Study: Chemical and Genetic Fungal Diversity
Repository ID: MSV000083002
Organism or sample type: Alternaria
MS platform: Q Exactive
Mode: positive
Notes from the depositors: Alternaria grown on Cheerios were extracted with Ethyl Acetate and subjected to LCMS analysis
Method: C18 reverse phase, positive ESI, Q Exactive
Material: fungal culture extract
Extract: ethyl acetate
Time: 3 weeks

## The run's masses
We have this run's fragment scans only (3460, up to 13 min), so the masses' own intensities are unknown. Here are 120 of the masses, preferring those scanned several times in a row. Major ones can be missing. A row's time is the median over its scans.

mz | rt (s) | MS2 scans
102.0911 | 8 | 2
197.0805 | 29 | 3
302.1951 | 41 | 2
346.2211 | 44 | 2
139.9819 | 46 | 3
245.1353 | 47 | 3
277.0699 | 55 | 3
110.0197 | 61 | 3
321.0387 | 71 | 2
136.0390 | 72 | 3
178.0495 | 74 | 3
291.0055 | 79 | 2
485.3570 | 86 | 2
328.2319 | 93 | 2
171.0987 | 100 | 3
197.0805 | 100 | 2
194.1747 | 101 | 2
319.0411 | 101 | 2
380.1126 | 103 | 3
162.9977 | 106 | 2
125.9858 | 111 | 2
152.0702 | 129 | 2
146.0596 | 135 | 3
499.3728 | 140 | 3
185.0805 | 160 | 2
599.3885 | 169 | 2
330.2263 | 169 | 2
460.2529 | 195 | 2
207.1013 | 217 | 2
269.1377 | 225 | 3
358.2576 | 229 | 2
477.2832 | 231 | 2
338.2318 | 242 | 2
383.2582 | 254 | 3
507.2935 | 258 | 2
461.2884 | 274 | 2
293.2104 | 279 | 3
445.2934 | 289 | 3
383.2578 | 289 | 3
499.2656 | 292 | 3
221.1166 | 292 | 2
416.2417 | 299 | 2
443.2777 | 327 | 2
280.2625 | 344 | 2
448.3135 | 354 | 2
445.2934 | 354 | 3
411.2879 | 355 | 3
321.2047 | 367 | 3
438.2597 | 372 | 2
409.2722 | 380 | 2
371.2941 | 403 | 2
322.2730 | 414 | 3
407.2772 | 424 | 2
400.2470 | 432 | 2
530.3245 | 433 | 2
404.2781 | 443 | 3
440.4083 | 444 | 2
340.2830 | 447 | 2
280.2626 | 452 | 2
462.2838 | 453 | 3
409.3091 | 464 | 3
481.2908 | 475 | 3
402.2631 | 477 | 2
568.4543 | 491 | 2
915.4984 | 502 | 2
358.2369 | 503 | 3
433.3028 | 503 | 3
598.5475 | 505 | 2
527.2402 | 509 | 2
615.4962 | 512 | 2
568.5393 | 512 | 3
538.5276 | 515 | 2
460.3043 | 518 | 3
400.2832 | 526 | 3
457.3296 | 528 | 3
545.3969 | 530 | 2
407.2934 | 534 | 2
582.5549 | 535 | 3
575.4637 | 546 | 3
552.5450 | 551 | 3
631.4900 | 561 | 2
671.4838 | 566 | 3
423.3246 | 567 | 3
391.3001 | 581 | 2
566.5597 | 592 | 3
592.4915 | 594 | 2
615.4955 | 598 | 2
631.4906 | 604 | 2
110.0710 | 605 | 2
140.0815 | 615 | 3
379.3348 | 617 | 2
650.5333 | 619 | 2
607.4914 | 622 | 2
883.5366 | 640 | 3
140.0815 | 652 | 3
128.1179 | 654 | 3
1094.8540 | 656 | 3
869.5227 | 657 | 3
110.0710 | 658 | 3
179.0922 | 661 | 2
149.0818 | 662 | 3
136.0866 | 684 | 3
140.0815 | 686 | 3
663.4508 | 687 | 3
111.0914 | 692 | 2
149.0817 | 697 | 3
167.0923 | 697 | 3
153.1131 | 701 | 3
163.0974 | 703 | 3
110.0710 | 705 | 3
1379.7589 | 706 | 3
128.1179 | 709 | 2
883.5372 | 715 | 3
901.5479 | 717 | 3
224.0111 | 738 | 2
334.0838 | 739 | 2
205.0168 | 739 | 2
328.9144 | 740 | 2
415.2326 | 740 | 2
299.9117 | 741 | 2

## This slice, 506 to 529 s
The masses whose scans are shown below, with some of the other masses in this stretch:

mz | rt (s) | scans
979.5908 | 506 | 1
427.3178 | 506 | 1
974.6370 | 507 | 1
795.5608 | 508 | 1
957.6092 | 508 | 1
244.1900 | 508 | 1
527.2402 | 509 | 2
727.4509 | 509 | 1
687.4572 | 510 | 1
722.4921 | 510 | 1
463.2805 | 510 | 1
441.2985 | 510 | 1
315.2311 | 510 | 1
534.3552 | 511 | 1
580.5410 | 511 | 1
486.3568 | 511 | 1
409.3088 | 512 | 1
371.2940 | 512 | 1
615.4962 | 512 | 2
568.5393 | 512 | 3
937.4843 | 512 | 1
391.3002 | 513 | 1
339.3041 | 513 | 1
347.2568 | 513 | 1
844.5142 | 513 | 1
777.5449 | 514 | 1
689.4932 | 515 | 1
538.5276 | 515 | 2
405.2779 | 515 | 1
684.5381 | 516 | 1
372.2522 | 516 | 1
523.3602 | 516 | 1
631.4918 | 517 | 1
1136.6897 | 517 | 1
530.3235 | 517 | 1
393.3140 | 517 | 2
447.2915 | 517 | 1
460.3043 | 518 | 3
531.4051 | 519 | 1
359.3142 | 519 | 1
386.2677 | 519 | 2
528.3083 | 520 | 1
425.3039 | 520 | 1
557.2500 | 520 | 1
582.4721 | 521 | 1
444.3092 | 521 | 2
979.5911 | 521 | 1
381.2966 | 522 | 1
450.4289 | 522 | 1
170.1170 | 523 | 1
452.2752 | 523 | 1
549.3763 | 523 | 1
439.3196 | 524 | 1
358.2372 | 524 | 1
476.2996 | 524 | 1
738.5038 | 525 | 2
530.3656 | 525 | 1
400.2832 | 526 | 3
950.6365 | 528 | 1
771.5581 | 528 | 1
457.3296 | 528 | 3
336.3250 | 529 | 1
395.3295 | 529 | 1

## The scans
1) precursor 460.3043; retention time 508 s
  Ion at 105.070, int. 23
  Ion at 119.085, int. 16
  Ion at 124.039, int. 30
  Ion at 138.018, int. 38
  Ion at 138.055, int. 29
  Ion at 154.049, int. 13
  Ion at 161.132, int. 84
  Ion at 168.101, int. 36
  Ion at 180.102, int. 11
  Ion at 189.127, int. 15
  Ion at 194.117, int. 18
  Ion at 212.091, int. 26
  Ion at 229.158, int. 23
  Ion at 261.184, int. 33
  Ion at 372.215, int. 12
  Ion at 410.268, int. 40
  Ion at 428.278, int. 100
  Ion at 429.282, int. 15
Mass differences fit CH4O to 428.278. Fragments: 428.278 C26H38NO4+, 161.132 C12H17+. Likely formula C27H41NO5 ([M+H]+, ion C27H42NO5+). (p = 0.85)

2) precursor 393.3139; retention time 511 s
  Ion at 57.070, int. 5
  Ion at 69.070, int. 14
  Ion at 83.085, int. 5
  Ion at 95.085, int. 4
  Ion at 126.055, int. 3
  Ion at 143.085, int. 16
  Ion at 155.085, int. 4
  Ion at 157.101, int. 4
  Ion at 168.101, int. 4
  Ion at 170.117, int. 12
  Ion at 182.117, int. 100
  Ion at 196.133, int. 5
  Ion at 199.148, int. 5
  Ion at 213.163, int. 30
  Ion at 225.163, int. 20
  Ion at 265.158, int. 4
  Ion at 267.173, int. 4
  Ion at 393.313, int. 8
The ion is C28H41O+. A better scan would help confirm this. Some main peaks are unassigned, so the spectrum may be mixed.

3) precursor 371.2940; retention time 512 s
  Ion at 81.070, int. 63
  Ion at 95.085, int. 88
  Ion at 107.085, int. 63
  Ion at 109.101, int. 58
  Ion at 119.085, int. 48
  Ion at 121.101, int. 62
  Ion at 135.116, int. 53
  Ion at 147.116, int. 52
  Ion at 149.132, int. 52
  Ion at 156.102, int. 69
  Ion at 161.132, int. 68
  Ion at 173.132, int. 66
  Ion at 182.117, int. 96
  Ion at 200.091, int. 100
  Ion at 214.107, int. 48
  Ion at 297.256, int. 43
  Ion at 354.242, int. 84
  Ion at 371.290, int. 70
The ion is C25H39O2+. A better scan would help confirm this. (p = 0.92)

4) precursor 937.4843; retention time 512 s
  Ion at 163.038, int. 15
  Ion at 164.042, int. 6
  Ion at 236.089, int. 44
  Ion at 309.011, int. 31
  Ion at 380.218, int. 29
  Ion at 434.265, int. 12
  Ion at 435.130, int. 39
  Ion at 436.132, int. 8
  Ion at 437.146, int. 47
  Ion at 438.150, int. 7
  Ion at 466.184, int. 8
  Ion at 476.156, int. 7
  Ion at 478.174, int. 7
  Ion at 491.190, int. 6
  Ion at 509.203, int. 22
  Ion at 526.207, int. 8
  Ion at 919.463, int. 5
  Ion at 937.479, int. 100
Formula: undetermined. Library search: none.

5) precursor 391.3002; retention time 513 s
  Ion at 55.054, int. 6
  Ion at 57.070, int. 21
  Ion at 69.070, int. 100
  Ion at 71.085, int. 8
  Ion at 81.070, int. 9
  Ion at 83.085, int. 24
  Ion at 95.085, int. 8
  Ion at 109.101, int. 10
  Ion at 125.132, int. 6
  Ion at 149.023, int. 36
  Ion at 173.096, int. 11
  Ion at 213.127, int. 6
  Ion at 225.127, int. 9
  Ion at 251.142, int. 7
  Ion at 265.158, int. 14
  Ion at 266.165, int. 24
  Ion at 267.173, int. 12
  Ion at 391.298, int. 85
By mass alone: 109.101 C8H13+, 83.085 C6H11+, 81.070 C6H9+, 69.070 C5H9+, 57.070 C4H9+. Formula: undetermined. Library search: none.

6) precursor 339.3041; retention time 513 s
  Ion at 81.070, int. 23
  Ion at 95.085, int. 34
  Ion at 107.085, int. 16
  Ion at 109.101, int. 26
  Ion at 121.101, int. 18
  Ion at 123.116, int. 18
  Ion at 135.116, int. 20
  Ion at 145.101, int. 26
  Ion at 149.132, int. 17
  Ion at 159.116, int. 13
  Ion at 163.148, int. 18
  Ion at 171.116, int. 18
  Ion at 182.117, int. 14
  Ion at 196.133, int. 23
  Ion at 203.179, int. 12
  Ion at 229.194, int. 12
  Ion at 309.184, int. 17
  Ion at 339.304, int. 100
Best ion formula, uncertain: C25H39+. (p = 0.58).
Candidates for C25H42O2 [M+H-2H2O]+, with the chance of each: CC(=CCCC(C)C1CCC2(C)CC3(O)C(C)CCC3C(C)=CCC12)CO: 0.11; CC(=CCCC(C)C1(O)CCC(C)=CCC=C(C)CCC=C(C)CC1)CO: 0.04; other: 0.85

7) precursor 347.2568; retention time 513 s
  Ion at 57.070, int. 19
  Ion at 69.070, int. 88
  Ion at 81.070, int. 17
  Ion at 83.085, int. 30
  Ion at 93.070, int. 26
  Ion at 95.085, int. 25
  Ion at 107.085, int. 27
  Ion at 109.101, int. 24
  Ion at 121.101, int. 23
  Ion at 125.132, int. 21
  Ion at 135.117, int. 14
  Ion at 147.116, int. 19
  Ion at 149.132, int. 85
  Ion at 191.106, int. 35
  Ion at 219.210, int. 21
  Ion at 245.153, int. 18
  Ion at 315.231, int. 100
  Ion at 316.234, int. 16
Mass differences fit CH4O to 315.231. Fragments: 315.231 C21H31O2+, 191.106 C12H15O2+, 149.132 C11H17+, 69.070 C5H9+. Likely formula C22H34O3 ([M+H]+, ion C22H35O3+). (p = 0.82).
Candidates for C22H34O3 [M+H]+, with the chance of each: Volemolide, COC12CCC3(C)C(CCC3C(C)C=CC(C)C(C)C)C1=CC(=O)O2: 0.43; COC(=O)C1=CC(=O)CCC2(C)C1CCC2C(C)C=CC(C)C(C)C: 0.06; Demethylincisterol A5, CC(=CC(C)C1CCC2C3=CC(=O)OC3(O)CCC21C)C(C)C(C)C: 0.04; other: 0.47

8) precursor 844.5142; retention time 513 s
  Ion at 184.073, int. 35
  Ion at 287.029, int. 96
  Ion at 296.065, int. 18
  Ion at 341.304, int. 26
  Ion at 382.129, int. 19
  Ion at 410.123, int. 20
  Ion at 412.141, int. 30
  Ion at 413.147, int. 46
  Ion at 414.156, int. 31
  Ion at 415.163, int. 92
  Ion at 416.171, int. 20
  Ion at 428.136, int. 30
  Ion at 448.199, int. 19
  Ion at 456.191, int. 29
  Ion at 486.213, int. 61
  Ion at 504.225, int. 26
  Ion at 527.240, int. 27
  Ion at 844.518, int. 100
Formula: undetermined. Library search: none.

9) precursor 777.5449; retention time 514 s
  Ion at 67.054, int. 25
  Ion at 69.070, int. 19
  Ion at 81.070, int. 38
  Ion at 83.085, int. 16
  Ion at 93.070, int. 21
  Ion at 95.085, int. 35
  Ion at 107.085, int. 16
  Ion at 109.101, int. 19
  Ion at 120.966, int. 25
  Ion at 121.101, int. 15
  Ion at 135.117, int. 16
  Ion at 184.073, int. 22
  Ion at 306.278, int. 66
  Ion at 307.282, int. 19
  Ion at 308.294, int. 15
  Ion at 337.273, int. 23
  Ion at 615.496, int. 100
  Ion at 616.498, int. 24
By mass alone: 109.101 C8H13+, 95.085 C7H11+, 93.070 C7H9+, 81.070 C6H9+, 67.054 C5H7+. Formula: undetermined. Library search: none.

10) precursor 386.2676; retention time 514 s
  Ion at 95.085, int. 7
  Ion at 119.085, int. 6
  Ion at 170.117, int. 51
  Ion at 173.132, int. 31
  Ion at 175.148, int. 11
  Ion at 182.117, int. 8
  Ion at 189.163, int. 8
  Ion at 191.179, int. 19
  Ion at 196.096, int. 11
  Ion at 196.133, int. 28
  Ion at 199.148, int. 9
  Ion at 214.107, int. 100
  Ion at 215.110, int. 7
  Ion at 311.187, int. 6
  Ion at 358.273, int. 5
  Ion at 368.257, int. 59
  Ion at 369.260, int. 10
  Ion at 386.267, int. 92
Mass differences fit H2O to 368.257. Assigned product ions: 368.257 C24H34NO2+, 173.132 C13H17+, 170.117 C9H16NO2+. Likely formula C24H35NO3 ([M+H]+, ion C24H36NO3+). (p = 0.92)

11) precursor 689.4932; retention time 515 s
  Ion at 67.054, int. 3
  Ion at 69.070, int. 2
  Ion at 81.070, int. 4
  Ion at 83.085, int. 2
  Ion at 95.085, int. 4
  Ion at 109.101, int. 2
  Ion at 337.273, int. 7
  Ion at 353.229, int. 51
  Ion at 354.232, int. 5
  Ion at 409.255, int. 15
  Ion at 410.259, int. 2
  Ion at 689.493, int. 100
Best ion formula, uncertain: C39H70NaO8+. Another ion of the same compound would help confirm this. (p = 0.71)

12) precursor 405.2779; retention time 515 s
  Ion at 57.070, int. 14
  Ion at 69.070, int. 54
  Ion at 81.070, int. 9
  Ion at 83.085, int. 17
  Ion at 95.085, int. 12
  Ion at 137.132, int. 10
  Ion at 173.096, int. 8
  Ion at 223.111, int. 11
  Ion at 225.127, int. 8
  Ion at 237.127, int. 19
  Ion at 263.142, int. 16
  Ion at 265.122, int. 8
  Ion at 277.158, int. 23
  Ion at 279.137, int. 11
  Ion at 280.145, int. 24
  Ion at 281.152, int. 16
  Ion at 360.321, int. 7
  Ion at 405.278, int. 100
Peaks explained: 277.158 C20H21O+, 69.070 C5H9+. Best ion formula, uncertain: C28H37O2+. (p = 0.55)

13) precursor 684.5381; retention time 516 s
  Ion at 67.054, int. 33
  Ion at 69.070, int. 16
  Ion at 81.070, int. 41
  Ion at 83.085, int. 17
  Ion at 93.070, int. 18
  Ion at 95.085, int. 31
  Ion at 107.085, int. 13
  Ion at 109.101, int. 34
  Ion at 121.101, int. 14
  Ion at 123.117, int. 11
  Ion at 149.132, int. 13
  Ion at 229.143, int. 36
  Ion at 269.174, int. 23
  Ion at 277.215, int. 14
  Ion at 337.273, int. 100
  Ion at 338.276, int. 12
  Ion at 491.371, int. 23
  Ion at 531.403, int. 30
Best ion formula, uncertain: C39H74NO8+. A better scan would help confirm this. (p = 0.76)

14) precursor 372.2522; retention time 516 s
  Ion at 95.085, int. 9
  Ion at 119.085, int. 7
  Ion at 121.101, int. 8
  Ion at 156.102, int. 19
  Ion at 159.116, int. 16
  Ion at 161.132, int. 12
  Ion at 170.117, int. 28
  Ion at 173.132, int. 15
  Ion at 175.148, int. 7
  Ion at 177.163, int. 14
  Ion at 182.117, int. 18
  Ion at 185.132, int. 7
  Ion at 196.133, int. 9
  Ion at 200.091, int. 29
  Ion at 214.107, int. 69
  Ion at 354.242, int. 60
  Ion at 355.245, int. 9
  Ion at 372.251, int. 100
Mass differences fit H2O to 354.242. Best ion formula, uncertain: C23H34NO3+. A better scan would help confirm this. (p = 0.88)

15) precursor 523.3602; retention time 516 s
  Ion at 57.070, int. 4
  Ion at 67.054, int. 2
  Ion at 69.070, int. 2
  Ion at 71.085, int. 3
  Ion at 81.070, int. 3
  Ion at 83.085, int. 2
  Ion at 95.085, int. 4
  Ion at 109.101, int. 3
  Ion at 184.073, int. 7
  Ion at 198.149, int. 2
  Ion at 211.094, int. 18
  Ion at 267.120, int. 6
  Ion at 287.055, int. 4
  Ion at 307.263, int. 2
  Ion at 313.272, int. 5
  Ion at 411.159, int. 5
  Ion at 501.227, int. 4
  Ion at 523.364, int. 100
By mass alone: 109.101 C8H13+, 95.085 C7H11+, 81.070 C6H9+, 71.085 C5H11+, 57.070 C4H9+. Formula: undetermined. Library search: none.

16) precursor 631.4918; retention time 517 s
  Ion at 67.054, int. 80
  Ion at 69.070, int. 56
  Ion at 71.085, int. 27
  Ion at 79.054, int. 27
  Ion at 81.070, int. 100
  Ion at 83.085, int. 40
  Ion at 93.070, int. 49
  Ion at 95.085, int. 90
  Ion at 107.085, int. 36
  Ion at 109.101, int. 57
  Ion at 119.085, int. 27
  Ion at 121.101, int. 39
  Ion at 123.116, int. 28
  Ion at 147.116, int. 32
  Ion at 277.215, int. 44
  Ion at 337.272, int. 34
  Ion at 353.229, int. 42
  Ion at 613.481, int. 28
Mass differences fit H2O to 613.481. Fragments: 95.085 C7H11+, 81.070 C6H9+, 67.054 C5H7+. Best ion formula, uncertain: C39H67O6+.

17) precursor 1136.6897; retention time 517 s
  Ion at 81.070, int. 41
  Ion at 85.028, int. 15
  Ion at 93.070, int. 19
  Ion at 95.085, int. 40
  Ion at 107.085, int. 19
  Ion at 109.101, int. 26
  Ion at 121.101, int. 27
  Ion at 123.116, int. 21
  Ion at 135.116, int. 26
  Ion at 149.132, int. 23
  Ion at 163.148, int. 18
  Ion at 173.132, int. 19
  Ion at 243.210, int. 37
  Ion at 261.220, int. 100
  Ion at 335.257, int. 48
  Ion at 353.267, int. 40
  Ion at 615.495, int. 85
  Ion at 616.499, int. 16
Best ion formula, uncertain: C59H94N9O13+. Another ion of the same compound would help confirm this. (p = 0.76)

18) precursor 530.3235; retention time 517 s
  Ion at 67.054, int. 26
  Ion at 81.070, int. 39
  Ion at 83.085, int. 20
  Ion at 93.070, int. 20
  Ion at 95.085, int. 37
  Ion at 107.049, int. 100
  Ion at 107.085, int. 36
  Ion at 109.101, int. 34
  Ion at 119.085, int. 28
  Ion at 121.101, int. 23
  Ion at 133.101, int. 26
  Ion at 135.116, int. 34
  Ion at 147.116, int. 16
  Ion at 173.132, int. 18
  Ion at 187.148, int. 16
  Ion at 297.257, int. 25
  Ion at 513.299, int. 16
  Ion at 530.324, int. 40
Fragments: 107.049 C7H7O+, 81.070 C6H9+. Likely formula C34H43NO4 ([M+H]+, ion C34H44NO4+). (p = 0.78)

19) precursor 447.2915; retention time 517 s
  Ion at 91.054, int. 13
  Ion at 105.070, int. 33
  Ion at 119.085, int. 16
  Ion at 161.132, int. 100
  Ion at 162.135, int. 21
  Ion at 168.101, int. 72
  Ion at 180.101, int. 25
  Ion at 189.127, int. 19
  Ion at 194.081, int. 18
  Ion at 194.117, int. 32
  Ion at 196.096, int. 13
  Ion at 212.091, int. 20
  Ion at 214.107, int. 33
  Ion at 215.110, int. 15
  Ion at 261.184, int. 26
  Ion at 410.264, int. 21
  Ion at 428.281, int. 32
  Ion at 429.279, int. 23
Best ion formula, uncertain: C26H40NO5+. The selected precursor is its M+1 isotope peak. (p = 0.73)

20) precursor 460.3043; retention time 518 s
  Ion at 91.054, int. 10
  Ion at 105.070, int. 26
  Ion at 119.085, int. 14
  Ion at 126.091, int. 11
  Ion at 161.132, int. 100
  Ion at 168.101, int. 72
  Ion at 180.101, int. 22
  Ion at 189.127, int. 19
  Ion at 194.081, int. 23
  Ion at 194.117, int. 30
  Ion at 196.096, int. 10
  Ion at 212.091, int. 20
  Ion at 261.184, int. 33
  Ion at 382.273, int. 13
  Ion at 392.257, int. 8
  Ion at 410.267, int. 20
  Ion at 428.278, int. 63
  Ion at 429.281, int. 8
Mass differences fit CH4O to 428.278. Assigned ions: 428.278 C26H38NO4+, 261.184 C17H25O2+, 168.101 C9H14NO2+, 161.132 C12H17+. Likely formula C27H41NO5 ([M+H]+, ion C27H42NO5+). (p = 0.88)

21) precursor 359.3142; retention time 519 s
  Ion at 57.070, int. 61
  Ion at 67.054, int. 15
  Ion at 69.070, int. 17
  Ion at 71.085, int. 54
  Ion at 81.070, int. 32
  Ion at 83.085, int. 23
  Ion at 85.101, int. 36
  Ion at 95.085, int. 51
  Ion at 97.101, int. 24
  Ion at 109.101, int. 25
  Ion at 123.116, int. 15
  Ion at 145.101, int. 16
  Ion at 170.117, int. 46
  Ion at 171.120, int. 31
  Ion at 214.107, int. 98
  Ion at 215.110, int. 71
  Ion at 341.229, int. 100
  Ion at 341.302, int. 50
Fragments: 95.085 C7H11+, 71.085 C5H11+, 57.070 C4H9+. The ion is C21H43O4+.

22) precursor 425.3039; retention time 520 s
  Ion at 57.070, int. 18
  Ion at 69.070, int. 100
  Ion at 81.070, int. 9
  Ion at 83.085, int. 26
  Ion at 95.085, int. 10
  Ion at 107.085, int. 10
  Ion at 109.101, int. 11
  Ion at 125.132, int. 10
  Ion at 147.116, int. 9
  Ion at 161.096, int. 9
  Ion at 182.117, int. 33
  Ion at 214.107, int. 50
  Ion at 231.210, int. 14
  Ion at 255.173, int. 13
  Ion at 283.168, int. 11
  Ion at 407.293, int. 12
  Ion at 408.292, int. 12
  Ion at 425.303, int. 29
Mass differences fit H2O to 407.293. Peaks explained: 83.085 C6H11+, 69.070 C5H9+, 57.070 C4H9+. Best ion formula, uncertain: C28H41O3+. (p = 0.86)

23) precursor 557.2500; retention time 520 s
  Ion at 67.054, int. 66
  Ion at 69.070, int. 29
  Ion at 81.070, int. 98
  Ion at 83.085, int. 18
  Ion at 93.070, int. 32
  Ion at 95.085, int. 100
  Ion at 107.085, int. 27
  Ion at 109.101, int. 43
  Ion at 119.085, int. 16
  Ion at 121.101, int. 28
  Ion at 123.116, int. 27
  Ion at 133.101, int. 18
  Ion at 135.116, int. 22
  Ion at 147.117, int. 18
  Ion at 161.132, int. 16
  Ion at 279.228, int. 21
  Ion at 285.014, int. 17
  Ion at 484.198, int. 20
By mass alone: 109.101 C8H13+, 95.085 C7H11+, 93.070 C7H9+, 81.070 C6H9+, 67.054 C5H7+. Formula: undetermined. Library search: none.

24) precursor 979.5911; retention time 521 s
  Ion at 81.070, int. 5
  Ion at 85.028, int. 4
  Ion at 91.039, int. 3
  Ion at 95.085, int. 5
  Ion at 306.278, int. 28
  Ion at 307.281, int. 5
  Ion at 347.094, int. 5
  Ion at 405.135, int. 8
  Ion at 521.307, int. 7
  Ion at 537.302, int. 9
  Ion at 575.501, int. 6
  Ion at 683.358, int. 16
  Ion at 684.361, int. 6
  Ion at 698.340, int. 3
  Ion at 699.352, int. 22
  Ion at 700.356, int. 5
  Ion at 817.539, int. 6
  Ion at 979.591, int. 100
Mass differences fit C6H10O5 to 817.539. By mass alone: 95.085 C7H11+, 91.039 C3H7O3+, 85.028 C4H5O2+, 81.070 C6H9+. Formula: undetermined. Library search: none.

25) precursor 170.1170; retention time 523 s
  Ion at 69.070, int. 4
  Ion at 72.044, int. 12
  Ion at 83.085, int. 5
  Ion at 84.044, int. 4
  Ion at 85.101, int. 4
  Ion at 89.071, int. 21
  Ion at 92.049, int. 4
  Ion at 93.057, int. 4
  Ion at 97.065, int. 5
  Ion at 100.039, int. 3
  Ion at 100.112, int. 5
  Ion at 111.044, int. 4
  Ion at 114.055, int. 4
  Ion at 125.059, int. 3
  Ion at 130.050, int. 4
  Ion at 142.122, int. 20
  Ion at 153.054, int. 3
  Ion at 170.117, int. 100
Mass differences fit CO to 142.122, C2H7N to 125.059, C4H8 to 114.055, C3H9N to 111.044. Fragment formulas: 142.122 C8H16NO+, 111.044 C6H7O2+, 100.112 C6H14N+, 97.065 C6H9O+, 83.085 C6H11+, 72.044 C3H6NO+. Likely formula C9H15NO2 ([M+H]+, ion C9H16NO2+). (p = 0.90)

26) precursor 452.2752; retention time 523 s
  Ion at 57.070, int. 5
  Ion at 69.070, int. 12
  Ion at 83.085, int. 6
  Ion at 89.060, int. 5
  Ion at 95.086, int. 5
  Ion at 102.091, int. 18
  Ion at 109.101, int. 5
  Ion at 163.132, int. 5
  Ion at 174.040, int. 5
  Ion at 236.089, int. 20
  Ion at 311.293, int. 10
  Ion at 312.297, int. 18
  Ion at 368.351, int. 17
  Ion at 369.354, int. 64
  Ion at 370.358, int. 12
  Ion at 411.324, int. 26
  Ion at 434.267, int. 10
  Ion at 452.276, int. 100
The ion is C26H39NNaO4+. Another ion of the same compound would help confirm this.

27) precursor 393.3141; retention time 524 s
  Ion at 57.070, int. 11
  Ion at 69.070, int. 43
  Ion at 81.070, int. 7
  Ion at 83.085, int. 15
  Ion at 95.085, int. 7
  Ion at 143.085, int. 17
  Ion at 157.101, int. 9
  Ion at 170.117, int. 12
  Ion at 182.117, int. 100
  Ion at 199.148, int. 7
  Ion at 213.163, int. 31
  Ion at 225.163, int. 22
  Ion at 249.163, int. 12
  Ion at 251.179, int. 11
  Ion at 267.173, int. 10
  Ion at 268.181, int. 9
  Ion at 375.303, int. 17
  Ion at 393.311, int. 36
Mass differences fit H2O to 375.303. The ion is C28H41O+. A better scan would help confirm this. (p = 0.95)

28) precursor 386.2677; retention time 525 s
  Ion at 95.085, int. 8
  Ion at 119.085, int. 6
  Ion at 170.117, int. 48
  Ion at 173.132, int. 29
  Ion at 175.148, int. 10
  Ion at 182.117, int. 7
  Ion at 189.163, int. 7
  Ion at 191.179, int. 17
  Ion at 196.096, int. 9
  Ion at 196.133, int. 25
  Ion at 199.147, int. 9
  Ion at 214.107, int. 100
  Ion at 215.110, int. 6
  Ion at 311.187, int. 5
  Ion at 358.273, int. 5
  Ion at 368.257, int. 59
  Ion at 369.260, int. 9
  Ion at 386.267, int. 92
Mass differences fit H2O to 368.257. Assigned product ions: 368.257 C24H34NO2+, 196.133 C11H18NO2+, 191.179 C14H23+, 175.148 C13H19+, 173.132 C13H17+, 170.117 C9H16NO2+. Likely formula C24H35NO3 ([M+H]+, ion C24H36NO3+). (p = 0.92)

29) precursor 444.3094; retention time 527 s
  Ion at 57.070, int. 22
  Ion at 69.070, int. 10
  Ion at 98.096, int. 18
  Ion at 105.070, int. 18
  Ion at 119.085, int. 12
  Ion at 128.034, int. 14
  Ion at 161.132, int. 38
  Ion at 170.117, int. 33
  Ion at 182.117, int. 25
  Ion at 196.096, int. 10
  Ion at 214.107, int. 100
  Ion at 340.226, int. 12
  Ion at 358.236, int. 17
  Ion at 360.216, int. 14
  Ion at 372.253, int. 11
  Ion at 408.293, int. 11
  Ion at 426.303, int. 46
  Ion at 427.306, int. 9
Peaks explained: 214.107 C10H16NO4+, 182.117 C10H16NO2+, 170.117 C9H16NO2+, 161.132 C12H17+. Likely formula C27H41NO4 ([M+H]+, ion C27H42NO4+). (p = 0.85).
Candidates for C27H41NO4 [M+H]+, with the chance of each: CCC(C)C1C(=O)C(=C(O)C2C3C(C)CC(C)CC3C=C(C)C2C2(C)OC2C)C(=O)N1C (in silico): 0.10; other: 0.90

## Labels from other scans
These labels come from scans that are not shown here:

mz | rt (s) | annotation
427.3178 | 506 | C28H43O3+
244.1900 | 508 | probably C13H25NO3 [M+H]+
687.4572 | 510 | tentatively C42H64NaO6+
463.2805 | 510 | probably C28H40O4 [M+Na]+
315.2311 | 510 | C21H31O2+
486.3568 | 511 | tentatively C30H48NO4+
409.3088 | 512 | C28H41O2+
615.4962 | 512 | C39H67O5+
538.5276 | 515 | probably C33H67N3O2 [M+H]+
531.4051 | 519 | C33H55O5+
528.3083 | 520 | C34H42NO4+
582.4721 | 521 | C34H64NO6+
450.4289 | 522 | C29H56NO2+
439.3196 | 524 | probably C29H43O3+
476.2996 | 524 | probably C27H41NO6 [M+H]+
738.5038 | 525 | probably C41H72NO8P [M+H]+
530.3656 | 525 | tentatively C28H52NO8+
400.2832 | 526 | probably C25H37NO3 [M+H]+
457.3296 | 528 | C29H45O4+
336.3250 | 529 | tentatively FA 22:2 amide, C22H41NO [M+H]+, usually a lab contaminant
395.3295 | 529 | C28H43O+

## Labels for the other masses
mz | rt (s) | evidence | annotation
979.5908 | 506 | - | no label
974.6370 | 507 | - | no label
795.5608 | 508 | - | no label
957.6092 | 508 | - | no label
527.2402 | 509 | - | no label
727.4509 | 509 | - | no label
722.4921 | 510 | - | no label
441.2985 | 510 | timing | probably [M+H]+ of the molecule that gives 463.2805 (C28H40O4)
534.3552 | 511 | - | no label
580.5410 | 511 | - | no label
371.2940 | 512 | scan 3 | probably C25H39O2+
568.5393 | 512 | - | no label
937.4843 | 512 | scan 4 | no label
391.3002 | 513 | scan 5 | no label
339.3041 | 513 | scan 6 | tentatively C25H39+
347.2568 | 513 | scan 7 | probably C22H34O3 [M+H]+
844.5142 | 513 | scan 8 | no label
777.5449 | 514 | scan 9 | no label
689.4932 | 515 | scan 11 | tentatively C39H70NaO8+
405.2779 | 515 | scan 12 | tentatively C28H37O2+
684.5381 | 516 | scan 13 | tentatively C39H74NO8+
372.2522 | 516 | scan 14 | tentatively C23H34NO3+
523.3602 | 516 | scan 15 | no label
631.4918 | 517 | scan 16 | tentatively C39H67O6+
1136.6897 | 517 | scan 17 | tentatively C59H94N9O13+
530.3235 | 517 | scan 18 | probably C34H43NO4 [M+H]+
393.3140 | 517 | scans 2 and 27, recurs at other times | probably C28H41O+ (the spectrum may be mixed) (perhaps background, or a peak's tail)
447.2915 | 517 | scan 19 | perhaps an isotope peak of C26H40NO5+
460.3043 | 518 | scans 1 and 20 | probably C27H41NO5 [M+H]+
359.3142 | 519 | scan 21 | probably C21H43O4+
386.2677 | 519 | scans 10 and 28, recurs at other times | probably C24H35NO3 [M+H]+ (perhaps background, or a peak's tail)
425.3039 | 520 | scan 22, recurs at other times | tentatively C28H41O3+ (perhaps background, or a peak's tail)
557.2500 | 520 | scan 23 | no label
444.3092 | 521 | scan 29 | probably C27H41NO4 [M+H]+
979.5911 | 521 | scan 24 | no label
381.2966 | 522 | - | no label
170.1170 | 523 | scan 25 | probably C9H15NO2 [M+H]+
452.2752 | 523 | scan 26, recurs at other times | probably C26H39NNaO4+ (perhaps background, or a peak's tail)
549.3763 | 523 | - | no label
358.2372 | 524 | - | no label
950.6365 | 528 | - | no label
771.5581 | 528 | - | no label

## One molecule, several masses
- At 510 s, 2 masses probably come from one molecule, C28H40O4: 463.2805 [M+Na]+ and 441.2985 [M+H]+.